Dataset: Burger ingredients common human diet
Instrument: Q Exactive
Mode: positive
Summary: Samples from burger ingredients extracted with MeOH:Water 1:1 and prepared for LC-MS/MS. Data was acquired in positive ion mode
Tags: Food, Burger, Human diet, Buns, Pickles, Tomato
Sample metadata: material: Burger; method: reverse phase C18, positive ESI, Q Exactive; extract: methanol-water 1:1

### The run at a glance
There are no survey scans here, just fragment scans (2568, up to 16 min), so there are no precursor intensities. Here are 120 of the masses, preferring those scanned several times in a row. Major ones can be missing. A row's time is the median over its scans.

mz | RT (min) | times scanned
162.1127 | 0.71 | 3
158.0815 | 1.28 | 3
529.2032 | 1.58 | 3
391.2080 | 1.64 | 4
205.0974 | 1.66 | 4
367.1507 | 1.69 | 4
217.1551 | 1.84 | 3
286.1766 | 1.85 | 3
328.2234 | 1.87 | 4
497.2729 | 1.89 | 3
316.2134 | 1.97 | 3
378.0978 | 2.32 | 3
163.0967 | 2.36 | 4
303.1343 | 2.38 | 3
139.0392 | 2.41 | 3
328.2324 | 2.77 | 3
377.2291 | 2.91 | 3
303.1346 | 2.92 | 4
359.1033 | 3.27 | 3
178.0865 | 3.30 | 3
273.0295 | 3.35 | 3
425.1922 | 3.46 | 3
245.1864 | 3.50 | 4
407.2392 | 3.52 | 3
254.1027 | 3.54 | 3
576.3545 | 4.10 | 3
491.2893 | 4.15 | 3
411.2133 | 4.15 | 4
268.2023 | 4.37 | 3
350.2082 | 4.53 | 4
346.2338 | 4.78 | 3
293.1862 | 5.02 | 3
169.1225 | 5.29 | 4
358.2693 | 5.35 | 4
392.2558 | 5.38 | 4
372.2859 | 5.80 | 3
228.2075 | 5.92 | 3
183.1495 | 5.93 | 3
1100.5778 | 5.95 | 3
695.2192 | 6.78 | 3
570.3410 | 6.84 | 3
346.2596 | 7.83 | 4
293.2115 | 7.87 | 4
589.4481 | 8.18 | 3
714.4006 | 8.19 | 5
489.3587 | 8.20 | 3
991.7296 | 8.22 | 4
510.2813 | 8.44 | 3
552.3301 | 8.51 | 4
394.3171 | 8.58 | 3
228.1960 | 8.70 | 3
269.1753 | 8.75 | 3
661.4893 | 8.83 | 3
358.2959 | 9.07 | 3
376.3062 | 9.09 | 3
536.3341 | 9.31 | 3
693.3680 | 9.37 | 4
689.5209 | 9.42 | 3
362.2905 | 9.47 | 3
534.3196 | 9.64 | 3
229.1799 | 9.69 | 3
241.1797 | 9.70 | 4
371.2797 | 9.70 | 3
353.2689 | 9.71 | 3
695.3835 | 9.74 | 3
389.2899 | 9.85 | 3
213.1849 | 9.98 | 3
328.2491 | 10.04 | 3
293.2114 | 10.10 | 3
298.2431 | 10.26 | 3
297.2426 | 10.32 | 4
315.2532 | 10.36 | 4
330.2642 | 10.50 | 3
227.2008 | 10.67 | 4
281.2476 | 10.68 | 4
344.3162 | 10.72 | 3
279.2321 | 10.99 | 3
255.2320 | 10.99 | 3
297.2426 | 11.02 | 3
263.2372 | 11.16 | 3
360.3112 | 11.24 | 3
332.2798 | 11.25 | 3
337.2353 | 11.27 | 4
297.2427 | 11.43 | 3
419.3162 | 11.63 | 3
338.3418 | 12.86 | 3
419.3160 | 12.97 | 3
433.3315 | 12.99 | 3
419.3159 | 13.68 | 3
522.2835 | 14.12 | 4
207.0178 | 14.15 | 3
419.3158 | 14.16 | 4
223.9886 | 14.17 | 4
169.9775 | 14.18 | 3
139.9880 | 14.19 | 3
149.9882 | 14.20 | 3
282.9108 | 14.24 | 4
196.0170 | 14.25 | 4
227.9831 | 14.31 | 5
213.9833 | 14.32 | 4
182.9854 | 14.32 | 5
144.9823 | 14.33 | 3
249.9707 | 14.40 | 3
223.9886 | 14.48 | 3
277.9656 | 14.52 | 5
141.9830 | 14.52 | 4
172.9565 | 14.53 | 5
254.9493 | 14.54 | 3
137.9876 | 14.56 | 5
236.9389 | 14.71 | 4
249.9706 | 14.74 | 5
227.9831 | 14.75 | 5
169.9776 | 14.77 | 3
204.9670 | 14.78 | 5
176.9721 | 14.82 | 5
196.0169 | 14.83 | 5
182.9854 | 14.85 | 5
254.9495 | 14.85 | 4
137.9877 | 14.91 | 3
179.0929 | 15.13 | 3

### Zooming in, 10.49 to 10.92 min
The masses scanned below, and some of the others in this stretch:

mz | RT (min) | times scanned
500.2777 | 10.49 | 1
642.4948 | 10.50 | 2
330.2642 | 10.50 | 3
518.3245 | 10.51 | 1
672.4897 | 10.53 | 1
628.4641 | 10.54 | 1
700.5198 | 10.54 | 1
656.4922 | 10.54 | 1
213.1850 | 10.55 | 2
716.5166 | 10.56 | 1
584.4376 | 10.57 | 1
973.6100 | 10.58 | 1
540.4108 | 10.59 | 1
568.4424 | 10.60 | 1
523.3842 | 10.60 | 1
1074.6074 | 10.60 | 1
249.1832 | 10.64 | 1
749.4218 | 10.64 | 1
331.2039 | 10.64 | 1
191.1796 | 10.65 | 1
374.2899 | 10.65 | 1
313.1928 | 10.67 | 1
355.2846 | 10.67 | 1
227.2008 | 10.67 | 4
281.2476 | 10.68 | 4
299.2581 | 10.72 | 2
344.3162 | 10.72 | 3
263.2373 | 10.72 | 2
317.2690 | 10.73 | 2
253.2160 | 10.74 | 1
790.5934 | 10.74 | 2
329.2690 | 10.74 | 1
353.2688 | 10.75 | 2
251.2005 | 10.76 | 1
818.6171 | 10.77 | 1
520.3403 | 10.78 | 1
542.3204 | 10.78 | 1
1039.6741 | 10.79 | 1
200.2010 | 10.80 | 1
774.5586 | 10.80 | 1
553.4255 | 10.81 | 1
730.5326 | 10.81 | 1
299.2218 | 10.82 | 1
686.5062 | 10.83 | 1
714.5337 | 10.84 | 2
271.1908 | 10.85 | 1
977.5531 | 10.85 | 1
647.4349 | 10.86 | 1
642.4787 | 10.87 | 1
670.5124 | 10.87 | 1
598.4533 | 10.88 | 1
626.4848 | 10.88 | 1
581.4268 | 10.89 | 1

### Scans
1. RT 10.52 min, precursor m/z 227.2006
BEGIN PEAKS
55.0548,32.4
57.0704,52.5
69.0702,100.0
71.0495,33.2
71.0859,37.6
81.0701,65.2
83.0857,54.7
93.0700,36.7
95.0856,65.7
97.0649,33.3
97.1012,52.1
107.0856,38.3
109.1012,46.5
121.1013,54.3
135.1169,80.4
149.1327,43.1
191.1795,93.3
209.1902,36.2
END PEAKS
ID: The ion is C14H27O2+.
Peak assignments: m/z 55.0548 C4H7+; m/z 57.0704 C4H9+; m/z 69.0702 C5H9+; m/z 71.0495 C4H7O+; m/z 71.0859 C5H11+; m/z 81.0701 C6H9+; m/z 83.0857 C6H11+; m/z 93.0700 C7H9+; m/z 95.0856 C7H11+; m/z 97.0649 C6H9O+; m/z 97.1012 C7H13+; m/z 107.0856 C8H11+; m/z 109.1012 C8H13+; m/z 121.1013 C9H13+; m/z 149.1327 C11H17+; m/z 191.1795 C14H23+ (loss of 2 H2O); m/z 209.1902 C14H25O+ (loss of H2O)

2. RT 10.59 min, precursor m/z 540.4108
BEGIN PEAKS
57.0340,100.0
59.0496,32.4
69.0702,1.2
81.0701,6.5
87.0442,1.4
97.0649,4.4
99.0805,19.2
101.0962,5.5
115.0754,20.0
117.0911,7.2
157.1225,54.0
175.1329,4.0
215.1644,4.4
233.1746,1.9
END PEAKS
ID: Ion C27H58NO9+, likely [M+NH4]+ of C27H54O9; structure open. Class: Organooxygen compounds.
Possible structures for C27H54O9 [M+NH4]+ (probability): C=CCOCC(C)OCC(C)OCC(C)OCC(C)OCC(C)OCC(C)OCC(C)OCC(C)O (in silico), p=0.19; C=CCOC(C)COC(C)COC(C)COC(C)COC(C)COC(C)COC(C)COC(C)CO (in silico), p=0.03; none of these, p=0.78
Peak assignments: m/z 57.0340 C3H5O+; m/z 59.0496 C3H7O+; m/z 81.0701 C6H9+; m/z 97.0649 C6H9O+; m/z 99.0805 C6H11O+; m/z 101.0962 C6H13O+; m/z 115.0754 C6H11O2+; m/z 117.0911 C6H13O2+; m/z 157.1225 C9H17O2+; m/z 175.1329 C9H19O3+; m/z 215.1644 C12H23O3+

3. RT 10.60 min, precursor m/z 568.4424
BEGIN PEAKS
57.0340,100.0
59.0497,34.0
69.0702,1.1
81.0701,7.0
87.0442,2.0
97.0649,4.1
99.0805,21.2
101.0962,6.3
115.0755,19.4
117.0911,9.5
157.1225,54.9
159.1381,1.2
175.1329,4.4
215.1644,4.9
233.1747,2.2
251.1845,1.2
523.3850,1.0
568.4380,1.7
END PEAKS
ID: Ion C29H62NO9+, likely [M+NH4]+ of C29H58O9; structure open. Class: Organooxygen compounds.
Peak assignments: m/z 57.0340 C3H5O+; m/z 59.0497 C3H7O+; m/z 81.0701 C6H9+; m/z 97.0649 C6H9O+; m/z 99.0805 C6H11O+; m/z 101.0962 C6H13O+; m/z 115.0755 C6H11O2+; m/z 117.0911 C6H13O2+; m/z 157.1225 C9H17O2+; m/z 175.1329 C9H19O3+; m/z 215.1644 C12H23O3+; m/z 568.4380 precursor

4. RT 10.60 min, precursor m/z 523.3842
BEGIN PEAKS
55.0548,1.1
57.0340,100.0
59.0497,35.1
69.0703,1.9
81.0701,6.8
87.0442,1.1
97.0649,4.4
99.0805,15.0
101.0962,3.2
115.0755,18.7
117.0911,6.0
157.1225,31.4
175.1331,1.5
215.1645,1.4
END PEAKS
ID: Comes out with scan 2, and together they fit one molecule, C27H54O9, as [M+NH4]+ there and [M+H]+ here. That would make the ion C27H55O9+.
Peak assignments: m/z 57.0340 C3H5O+; m/z 59.0497 C3H7O+; m/z 81.0701 C6H9+; m/z 97.0649 C6H9O+; m/z 99.0805 C6H11O+; m/z 115.0755 C6H11O2+; m/z 117.0911 C6H13O2+; m/z 157.1225 C9H17O2+

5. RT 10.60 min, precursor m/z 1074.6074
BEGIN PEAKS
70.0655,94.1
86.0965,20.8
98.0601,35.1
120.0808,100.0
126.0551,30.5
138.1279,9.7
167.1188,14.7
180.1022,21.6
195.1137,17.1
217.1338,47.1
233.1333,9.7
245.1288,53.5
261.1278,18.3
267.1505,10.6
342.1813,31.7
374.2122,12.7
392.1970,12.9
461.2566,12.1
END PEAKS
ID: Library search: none. No confident formula. Fragments with one fitting formula: 138.1279 C9H16N+, 126.0551 C6H8NO2+, 120.0808 C8H10N+, 98.0601 C5H8NO+, 86.0965 C5H12N+, 70.0655 C4H8N+. Commonly read as 120.0808 (phenylalanine immonium), 86.0965 (leucine or isoleucine immonium), 70.0655 (proline immonium), though other structures fit.

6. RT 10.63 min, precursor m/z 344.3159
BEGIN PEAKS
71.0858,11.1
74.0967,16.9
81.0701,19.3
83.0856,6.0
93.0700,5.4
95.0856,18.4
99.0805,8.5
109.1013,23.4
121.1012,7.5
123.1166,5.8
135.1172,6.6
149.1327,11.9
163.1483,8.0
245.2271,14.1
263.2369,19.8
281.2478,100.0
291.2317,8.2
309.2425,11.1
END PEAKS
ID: Ion C20H42NO3+, likely [M+NH4]+ of C20H38O3; structure open.
Peak assignments: m/z 71.0858 C5H11+; m/z 81.0701 C6H9+; m/z 83.0856 C6H11+; m/z 93.0700 C7H9+; m/z 95.0856 C7H11+; m/z 99.0805 C6H11O+; m/z 109.1013 C8H13+; m/z 121.1012 C9H13+; m/z 123.1166 C9H15+; m/z 135.1172 C10H15+; m/z 149.1327 C11H17+; m/z 163.1483 C12H19+; m/z 245.2271 C18H29+; m/z 263.2369 C18H31O+; m/z 281.2478 C18H33O2+

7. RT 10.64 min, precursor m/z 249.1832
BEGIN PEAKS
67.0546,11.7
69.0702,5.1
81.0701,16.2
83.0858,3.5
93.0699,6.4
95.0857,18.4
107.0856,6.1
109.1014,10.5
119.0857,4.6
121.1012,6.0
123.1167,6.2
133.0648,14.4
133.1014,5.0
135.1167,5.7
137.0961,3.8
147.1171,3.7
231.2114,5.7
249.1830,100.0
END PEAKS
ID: Ion C14H26NaO2+, likely [M+Na]+ of C14H26O2; structure open. Another ion of the same compound would help confirm this.
Peak assignments: m/z 67.0546 C5H7+; m/z 69.0702 C5H9+; m/z 81.0701 C6H9+; m/z 83.0858 C6H11+; m/z 93.0699 C7H9+; m/z 95.0857 C7H11+; m/z 107.0856 C8H11+; m/z 109.1014 C8H13+; m/z 119.0857 C9H11+; m/z 121.1012 C9H13+; m/z 123.1167 C9H15+; m/z 133.1014 C10H13+; m/z 135.1167 C10H15+; m/z 137.0961 C9H13O+; m/z 147.1171 C11H15+; m/z 249.1830 precursor

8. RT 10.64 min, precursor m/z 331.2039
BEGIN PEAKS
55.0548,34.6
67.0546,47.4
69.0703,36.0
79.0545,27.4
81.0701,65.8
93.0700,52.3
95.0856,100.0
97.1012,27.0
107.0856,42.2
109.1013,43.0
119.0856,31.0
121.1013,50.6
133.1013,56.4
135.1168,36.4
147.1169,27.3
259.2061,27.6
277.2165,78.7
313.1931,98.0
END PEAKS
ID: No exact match. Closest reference: FA 18:1;O2 ([M+H-H2O]+ 297.2424), shifted by +33.9610 (+Cl -H). That gives C18H32ClO3+. The formula is firmer than the structure.
Peak assignments: m/z 55.0548 C4H7+; m/z 67.0546 C5H7+; m/z 69.0703 C5H9+; m/z 79.0545 C6H7+; m/z 81.0701 C6H9+; m/z 93.0700 C7H9+; m/z 95.0856 C7H11+; m/z 97.1012 C7H13+; m/z 107.0856 C8H11+; m/z 109.1013 C8H13+; m/z 119.0856 C9H11+; m/z 121.1013 C9H13+; m/z 133.1013 C10H13+; m/z 135.1168 C10H15+; m/z 147.1169 C11H15+; m/z 313.1931 C18H30ClO2+ (loss of H2O)

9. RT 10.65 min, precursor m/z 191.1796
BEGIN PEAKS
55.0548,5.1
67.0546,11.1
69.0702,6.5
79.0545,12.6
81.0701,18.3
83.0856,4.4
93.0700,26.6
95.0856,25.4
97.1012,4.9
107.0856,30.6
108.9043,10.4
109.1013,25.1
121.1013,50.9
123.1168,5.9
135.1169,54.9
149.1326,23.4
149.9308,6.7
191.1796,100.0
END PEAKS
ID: Elutes with scan 7, and the two masses fit one molecule, C14H26O2, as [M+Na]+ there and [M+H-2H2O]+ here. The ion is then C14H23+.
Peak assignments: m/z 55.0548 C4H7+; m/z 67.0546 C5H7+; m/z 69.0702 C5H9+; m/z 79.0545 C6H7+; m/z 81.0701 C6H9+; m/z 83.0856 C6H11+; m/z 93.0700 C7H9+ (loss of C7H14); m/z 95.0856 C7H11+ (loss of C7H12); m/z 97.1012 C7H13+ (loss of C7H10); m/z 107.0856 C8H11+ (loss of C6H12); m/z 109.1013 C8H13+ (loss of C6H10); m/z 121.1013 C9H13+ (loss of C5H10); m/z 123.1168 C9H15+ (loss of C5H8); m/z 135.1169 C10H15+ (loss of C4H8); m/z 149.1326 C11H17+ (loss of C3H6); m/z 191.1796 precursor

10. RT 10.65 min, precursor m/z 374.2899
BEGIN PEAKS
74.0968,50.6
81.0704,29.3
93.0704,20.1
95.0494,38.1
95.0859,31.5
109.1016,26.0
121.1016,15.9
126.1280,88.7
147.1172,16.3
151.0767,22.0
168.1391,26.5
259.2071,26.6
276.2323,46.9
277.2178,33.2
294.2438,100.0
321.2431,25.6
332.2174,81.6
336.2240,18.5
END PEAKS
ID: Best ion formula, uncertain: C20H40NO5+.
Peak assignments: m/z 74.0968 C4H12N+; m/z 81.0704 C6H9+; m/z 93.0704 C7H9+; m/z 95.0494 C6H7O+; m/z 95.0859 C7H11+; m/z 109.1016 C8H13+; m/z 121.1016 C9H13+; m/z 126.1280 C8H16N+; m/z 147.1172 C11H15+; m/z 168.1391 C10H18NO+; m/z 276.2323 C18H30NO+; m/z 294.2438 C18H32NO2+; m/z 321.2431 C20H33O3+ (loss of 2 H2O + NH3)

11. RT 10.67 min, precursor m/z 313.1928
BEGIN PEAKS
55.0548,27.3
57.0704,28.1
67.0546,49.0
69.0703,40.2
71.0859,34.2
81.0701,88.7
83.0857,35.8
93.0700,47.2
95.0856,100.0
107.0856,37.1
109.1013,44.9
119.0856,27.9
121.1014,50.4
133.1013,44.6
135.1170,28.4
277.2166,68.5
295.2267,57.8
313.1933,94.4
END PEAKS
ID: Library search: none. No confident formula. Neutral losses: HCl to 277.2166. Fragments with one fitting formula: 135.1170 C10H15+, 133.1013 C10H13+, 121.1014 C9H13+, 119.0856 C9H11+, 109.1013 C8H13+, 107.0856 C8H11+, 95.0856 C7H11+, 93.0700 C7H9+, 83.0857 C6H11+, 81.0701 C6H9+, 71.0859 C5H11+, 69.0703 C5H9+, 67.0546 C5H7+, 57.0704 C4H9+, 55.0548 C4H7+.

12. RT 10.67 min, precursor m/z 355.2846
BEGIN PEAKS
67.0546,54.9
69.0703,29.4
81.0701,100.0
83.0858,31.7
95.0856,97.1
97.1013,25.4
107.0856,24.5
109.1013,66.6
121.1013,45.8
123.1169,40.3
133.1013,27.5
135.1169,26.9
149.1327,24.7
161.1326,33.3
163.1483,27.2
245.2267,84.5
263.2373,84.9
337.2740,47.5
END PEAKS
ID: Ion C21H39O4+, likely [M+H]+ of C21H38O4; structure open.
Peak assignments: m/z 67.0546 C5H7+; m/z 69.0703 C5H9+; m/z 81.0701 C6H9+; m/z 83.0858 C6H11+; m/z 95.0856 C7H11+; m/z 97.1013 C7H13+; m/z 107.0856 C8H11+; m/z 109.1013 C8H13+; m/z 121.1013 C9H13+; m/z 123.1169 C9H15+; m/z 133.1013 C10H13+; m/z 135.1169 C10H15+; m/z 149.1327 C11H17+; m/z 161.1326 C12H17+; m/z 163.1483 C12H19+; m/z 245.2267 C18H29+; m/z 263.2373 C18H31O+ (loss of C3H8O3); m/z 337.2740 C21H37O3+ (loss of H2O)

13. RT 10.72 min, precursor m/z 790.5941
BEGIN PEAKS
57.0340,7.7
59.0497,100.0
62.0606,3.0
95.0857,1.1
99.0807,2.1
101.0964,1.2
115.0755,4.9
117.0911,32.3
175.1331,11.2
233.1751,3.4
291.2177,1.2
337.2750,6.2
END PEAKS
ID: Likely CC(O)COC(C)COC(C)COC(C)COC(C)COC(C)COC(C)COC(C)COC(C)COC(C)COC(C)COC(C)COC(C)CO (C39H80O14, [M+NH4]+). Class: Organooxygen compounds.
Possible structures for C39H80O14 [M+NH4]+ (probability): CC(O)COC(C)COC(C)COC(C)COC(C)COC(C)COC(C)COC(C)COC(C)COC(C)COC(C)COC(C)COC(C)CO, p=0.77; none of these, p=0.23
Peak assignments: m/z 57.0340 C3H5O+; m/z 59.0497 C3H7O+; m/z 115.0755 C6H11O2+; m/z 117.0911 C6H13O2+; m/z 175.1331 C9H19O3+; m/z 337.2750 C21H37O3+

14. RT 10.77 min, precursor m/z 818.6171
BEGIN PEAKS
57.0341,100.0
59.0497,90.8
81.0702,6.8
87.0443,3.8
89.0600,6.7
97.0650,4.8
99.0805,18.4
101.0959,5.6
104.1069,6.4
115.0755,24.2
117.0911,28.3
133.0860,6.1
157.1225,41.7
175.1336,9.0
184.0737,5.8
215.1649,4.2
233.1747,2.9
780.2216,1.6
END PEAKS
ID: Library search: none. No confident formula. Fragments with one fitting formula: 157.1225 C9H17O2+, 133.0860 C6H13O3+, 117.0911 C6H13O2+, 115.0755 C6H11O2+, 104.1069 C5H14NO+, 101.0959 C6H13O+, 99.0805 C6H11O+, 89.0600 C4H9O2+, 81.0702 C6H9+, 59.0497 C3H7O+, 57.0341 C3H5O+.

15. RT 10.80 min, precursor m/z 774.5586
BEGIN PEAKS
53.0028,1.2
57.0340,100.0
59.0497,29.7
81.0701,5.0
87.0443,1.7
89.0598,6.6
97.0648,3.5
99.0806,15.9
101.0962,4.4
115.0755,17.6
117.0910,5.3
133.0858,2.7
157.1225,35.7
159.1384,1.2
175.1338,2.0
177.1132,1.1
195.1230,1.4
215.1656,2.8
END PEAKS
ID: Best ion formula, uncertain: C38H80NO14+.
Possible structures for C38H76O14 [M+NH4]+ (probability): C=CCOC(C)COC(C)COC(C)COC(C)COC(C)COC(C)COC(C)COC(C)COC(C)COCCOCCOCCOCCO (in silico), p=0.10; C=CCOCC(C)OCC(C)OCC(C)OCC(C)OCC(C)OCC(C)OCC(C)OCC(C)OCC(C)OCCOCCOCCOCCO (in silico), p=0.04; none of these, p=0.86
Peak assignments: m/z 57.0340 C3H5O+; m/z 59.0497 C3H7O+; m/z 81.0701 C6H9+; m/z 89.0598 C4H9O2+; m/z 99.0806 C6H11O+; m/z 101.0962 C6H13O+; m/z 115.0755 C6H11O2+; m/z 117.0910 C6H13O2+; m/z 157.1225 C9H17O2+

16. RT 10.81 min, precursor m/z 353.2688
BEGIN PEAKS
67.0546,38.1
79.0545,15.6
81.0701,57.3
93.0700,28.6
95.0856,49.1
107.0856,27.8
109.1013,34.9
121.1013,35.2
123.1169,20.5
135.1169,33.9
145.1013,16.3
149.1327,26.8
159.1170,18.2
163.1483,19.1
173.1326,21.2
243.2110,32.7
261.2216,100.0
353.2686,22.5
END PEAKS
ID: A weak lead: MG 18:3, C21H36O4, [M+H]+.
Peak assignments: m/z 67.0546 C5H7+; m/z 79.0545 C6H7+; m/z 81.0701 C6H9+; m/z 93.0700 C7H9+; m/z 95.0856 C7H11+; m/z 107.0856 C8H11+; m/z 109.1013 C8H13+; m/z 121.1013 C9H13+; m/z 123.1169 C9H15+; m/z 135.1169 C10H15+; m/z 145.1013 C11H13+; m/z 149.1327 C11H17+; m/z 159.1170 C12H15+; m/z 163.1483 C12H19+; m/z 173.1326 C13H17+; m/z 243.2110 C18H27+; m/z 261.2216 C18H29O+ (loss of C3H8O3); m/z 353.2686 precursor

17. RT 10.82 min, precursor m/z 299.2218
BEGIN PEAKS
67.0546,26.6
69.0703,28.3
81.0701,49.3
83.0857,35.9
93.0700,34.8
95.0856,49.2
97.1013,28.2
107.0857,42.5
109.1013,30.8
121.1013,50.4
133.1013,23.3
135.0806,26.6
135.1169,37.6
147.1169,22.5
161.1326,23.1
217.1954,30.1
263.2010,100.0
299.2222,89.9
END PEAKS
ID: The ion is C17H31O4+.
Peak assignments: m/z 67.0546 C5H7+; m/z 69.0703 C5H9+; m/z 81.0701 C6H9+; m/z 83.0857 C6H11+; m/z 93.0700 C7H9+; m/z 95.0856 C7H11+; m/z 97.1013 C7H13+; m/z 107.0857 C8H11+; m/z 109.1013 C8H13+; m/z 121.1013 C9H13+; m/z 133.1013 C10H13+; m/z 135.0806 C9H11O+; m/z 135.1169 C10H15+; m/z 147.1169 C11H15+; m/z 161.1326 C12H17+; m/z 217.1954 C16H25+; m/z 263.2010 C17H27O2+ (loss of 2 H2O); m/z 299.2222 precursor

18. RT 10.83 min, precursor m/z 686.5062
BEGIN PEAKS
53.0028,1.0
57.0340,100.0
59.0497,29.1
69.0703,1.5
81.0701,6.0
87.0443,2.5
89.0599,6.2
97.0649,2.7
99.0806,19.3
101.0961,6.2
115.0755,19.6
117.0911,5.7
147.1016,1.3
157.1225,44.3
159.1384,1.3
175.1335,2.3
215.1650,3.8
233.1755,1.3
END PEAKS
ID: Ion C34H72NO12+, likely [M+NH4]+ of C34H68O12; structure open.
Peak assignments: m/z 57.0340 C3H5O+; m/z 59.0497 C3H7O+; m/z 81.0701 C6H9+; m/z 89.0599 C4H9O2+; m/z 99.0806 C6H11O+; m/z 101.0961 C6H13O+; m/z 115.0755 C6H11O2+; m/z 117.0911 C6H13O2+; m/z 157.1225 C9H17O2+

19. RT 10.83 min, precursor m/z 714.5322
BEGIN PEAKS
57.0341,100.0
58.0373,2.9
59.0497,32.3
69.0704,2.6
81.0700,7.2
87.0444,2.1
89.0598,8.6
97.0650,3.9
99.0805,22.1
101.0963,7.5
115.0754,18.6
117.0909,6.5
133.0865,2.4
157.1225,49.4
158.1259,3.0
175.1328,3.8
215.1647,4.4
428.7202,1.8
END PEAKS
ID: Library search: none. Tentative formulas, best first: C43H72NO7+ 0.48. Fragments with one fitting formula: 157.1225 C9H17O2+, 117.0909 C6H13O2+, 115.0754 C6H11O2+, 101.0963 C6H13O+, 99.0805 C6H11O+, 89.0598 C4H9O2+, 81.0700 C6H9+, 59.0497 C3H7O+, 57.0341 C3H5O+.

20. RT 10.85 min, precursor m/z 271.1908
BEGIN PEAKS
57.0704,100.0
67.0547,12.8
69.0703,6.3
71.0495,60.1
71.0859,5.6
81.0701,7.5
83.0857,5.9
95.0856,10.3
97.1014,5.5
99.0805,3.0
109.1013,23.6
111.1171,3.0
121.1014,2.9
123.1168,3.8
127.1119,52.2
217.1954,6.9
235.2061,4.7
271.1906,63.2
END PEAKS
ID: Best ion formula, uncertain: C15H27O4+.
Peak assignments: m/z 57.0704 C4H9+; m/z 67.0547 C5H7+; m/z 69.0703 C5H9+; m/z 71.0495 C4H7O+; m/z 71.0859 C5H11+; m/z 81.0701 C6H9+; m/z 83.0857 C6H11+; m/z 95.0856 C7H11+; m/z 97.1014 C7H13+; m/z 109.1013 C8H13+; m/z 127.1119 C8H15O+; m/z 271.1906 precursor

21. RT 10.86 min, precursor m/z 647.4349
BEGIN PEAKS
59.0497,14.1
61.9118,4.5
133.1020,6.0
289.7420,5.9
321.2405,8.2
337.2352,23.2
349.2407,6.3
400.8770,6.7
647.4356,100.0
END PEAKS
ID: Ion C32H64NaO11+, likely [M+Na]+ of C32H64O11; structure open. Another ion of the same compound would help confirm this.
Peak assignments: m/z 59.0497 C3H7O+; m/z 133.1020 C10H13+; m/z 321.2405 C18H34NaO3+; m/z 337.2352 C18H34NaO4+; m/z 647.4356 precursor

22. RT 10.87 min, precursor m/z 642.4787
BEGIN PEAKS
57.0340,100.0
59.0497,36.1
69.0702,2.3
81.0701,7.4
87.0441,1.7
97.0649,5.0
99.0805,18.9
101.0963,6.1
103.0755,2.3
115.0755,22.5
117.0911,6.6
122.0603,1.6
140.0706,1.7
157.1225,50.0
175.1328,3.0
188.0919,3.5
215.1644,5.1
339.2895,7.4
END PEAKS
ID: Appears at about the same time as scan 21, and the two masses fit one molecule, C32H64O11, as [M+Na]+ there and [M+NH4]+ here. So this ion is probably C32H68NO11+.
Possible structures for C32H64O11 [M+NH4]+ (probability): C=COC(C)COC(C)COC(C)COC(C)COC(C)COC(C)COC(C)COC(C)COC(C)COC(C)CO, p=0.23; C=CCOC(C)COC(C)COC(C)COC(C)COC(C)COC(C)COC(C)COC(C)COC(C)COCCO (in silico), p=0.05; C=COCC(C)OCC(C)OCC(C)OCC(C)OCC(C)OCC(C)OCC(C)OCC(C)OCC(C)OCC(C)O (in silico), p=0.04; none of these, p=0.68
Peak assignments: m/z 57.0340 C3H5O+; m/z 59.0497 C3H7O+; m/z 81.0701 C6H9+; m/z 97.0649 C6H9O+; m/z 99.0805 C6H11O+; m/z 101.0963 C6H13O+; m/z 115.0755 C6H11O2+; m/z 117.0911 C6H13O2+; m/z 157.1225 C9H17O2+; m/z 215.1644 C12H23O3+; m/z 339.2895 C21H39O3+

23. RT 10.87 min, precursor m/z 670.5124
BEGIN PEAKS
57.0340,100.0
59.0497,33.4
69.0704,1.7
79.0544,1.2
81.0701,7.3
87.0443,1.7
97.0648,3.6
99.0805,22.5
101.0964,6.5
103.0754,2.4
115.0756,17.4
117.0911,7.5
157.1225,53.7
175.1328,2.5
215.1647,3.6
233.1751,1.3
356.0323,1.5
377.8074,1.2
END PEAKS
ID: Ion C34H72NO11+, likely [M+NH4]+ of C34H68O11; structure open. Class: Organooxygen compounds.
Peak assignments: m/z 57.0340 C3H5O+; m/z 59.0497 C3H7O+; m/z 81.0701 C6H9+; m/z 99.0805 C6H11O+; m/z 101.0964 C6H13O+; m/z 115.0756 C6H11O2+; m/z 117.0911 C6H13O2+; m/z 157.1225 C9H17O2+

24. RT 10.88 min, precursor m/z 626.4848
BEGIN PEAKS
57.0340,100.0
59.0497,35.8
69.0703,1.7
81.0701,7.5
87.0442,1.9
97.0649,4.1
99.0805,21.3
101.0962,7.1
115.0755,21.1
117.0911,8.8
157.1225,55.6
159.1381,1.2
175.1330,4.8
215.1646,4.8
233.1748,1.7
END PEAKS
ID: Best ion formula, uncertain: C32H68NO10+.
Possible structures for C32H64O10 [M+NH4]+ (probability): C=CCOC(C)COC(C)COC(C)COC(C)COC(C)COC(C)COC(C)COC(C)COC(C)COCC (in silico), p=0.08; C=CCOCC(C)OCC(C)OCC(C)OCC(C)OCC(C)OCC(C)OCC(C)OCC(C)OCC(C)OCC (in silico), p=0.04; none of these, p=0.88
Peak assignments: m/z 57.0340 C3H5O+; m/z 59.0497 C3H7O+; m/z 81.0701 C6H9+; m/z 97.0649 C6H9O+; m/z 99.0805 C6H11O+; m/z 101.0962 C6H13O+; m/z 115.0755 C6H11O2+; m/z 117.0911 C6H13O2+; m/z 157.1225 C9H17O2+; m/z 175.1330 C9H19O3+; m/z 215.1646 C12H23O3+

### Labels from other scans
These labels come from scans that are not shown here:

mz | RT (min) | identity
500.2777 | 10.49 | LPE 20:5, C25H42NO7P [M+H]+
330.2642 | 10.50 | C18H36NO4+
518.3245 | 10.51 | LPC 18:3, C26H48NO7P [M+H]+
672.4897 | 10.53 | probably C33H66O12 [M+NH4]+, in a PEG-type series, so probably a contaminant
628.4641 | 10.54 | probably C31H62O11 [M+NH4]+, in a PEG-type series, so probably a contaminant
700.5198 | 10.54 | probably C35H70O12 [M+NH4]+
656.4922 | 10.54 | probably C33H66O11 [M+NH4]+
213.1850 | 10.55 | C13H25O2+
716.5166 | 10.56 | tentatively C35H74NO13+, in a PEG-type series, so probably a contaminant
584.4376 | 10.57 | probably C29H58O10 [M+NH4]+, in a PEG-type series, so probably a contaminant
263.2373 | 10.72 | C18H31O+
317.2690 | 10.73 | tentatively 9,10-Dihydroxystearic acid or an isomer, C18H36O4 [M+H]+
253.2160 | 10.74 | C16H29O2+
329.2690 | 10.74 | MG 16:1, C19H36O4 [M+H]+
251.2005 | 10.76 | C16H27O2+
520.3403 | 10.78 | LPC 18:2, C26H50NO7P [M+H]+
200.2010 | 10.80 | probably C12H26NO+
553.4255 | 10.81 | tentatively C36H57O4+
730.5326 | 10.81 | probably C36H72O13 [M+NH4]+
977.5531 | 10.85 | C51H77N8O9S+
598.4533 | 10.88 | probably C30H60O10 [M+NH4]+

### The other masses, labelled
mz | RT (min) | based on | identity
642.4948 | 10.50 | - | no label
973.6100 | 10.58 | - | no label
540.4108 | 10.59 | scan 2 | probably C27H54O9 [M+NH4]+, in a PEG-type series, so probably a contaminant
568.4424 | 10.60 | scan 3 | probably C29H58O9 [M+NH4]+
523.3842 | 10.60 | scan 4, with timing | probably [M+H]+ of the molecule that gives 540.4108 (C27H54O9), in a PEG-type series, so probably a contaminant
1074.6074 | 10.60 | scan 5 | no label
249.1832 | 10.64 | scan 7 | probably C14H26O2 [M+Na]+
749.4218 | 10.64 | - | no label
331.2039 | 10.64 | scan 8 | C18H32ClO3+
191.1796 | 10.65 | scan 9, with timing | probably [M+H-2H2O]+ of the molecule that gives 249.1832 (C14H26O2)
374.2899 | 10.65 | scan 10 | tentatively C20H40NO5+
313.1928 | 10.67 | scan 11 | no label
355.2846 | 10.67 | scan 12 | probably C21H38O4 [M+H]+
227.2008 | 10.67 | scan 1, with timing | probably [M+H]+ of the molecule that gives 249.1832 (C14H26O2)
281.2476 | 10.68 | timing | probably [M+H-2H2O]+ of the molecule that gives 317.2690 (tentatively 9,10-Dihydroxystearic acid or an isomer)
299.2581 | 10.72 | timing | probably [M+H-H2O]+ of the molecule that gives 317.2690 (tentatively 9,10-Dihydroxystearic acid or an isomer)
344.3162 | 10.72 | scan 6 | probably C20H38O3 [M+NH4]+
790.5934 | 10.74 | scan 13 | likely CC(O)COC(C)COC(C)COC(C)COC(C)COC(C)COC(C)COC(C)COC(C)COC(C)COC(C)COC(C)COC(C)CO, C39H80O14 [M+NH4]+, usually a lab contaminant
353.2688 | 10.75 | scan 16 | tentatively MG 18:3, C21H36O4 [M+H]+
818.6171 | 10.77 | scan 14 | no label
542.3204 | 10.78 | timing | probably [M+Na]+ of the molecule that gives 520.3403 (LPC 18:2)
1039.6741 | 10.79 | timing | probably [2M+H]+ of the molecule that gives 520.3403 (LPC 18:2)
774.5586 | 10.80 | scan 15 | tentatively C38H80NO14+
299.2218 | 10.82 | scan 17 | C17H31O4+
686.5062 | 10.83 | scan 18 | probably C34H68O12 [M+NH4]+
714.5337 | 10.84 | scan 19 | no label
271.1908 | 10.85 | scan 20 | tentatively C15H27O4+
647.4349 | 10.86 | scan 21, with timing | probably [M+Na]+ of the molecule that gives 642.4787 (C32H64O11)
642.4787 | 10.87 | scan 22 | probably C32H64O11 [M+NH4]+
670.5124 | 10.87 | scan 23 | probably C34H68O11 [M+NH4]+
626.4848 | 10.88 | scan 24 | tentatively C32H68NO10+
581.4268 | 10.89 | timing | probably [M+H]+ of the molecule that gives 598.4533 (C30H60O10)

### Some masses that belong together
- At 10.59 min, 2 masses probably come from one molecule, C27H54O9, in a PEG-type series, so probably a contaminant: 540.4108 [M+NH4]+ and 523.3842 [M+H]+.
- At 10.64 min, 3 masses probably come from one molecule, C14H26O2: 249.1832 [M+Na]+, 227.2008 [M+H]+ and 191.1796 [M+H-2H2O]+.
- At 10.73 min, 3 masses probably come from one molecule, tentatively 9,10-Dihydroxystearic acid or an isomer (C18H36O4): 317.2690 [M+H]+, 299.2581 [M+H-H2O]+ and 281.2476 [M+H-2H2O]+.
- At 10.78 min, 3 masses probably come from one molecule, LPC 18:2 (C26H50NO7P): 520.3403 [M+H]+, 542.3204 [M+Na]+ and 1039.6741 [2M+H]+.
- At 10.87 min, 2 masses probably come from one molecule, C32H64O11: 642.4787 [M+NH4]+ and 647.4349 [M+Na]+.
- At 10.88 min, 2 masses probably come from one molecule, C30H60O10: 598.4533 [M+NH4]+ and 581.4268 [M+H]+.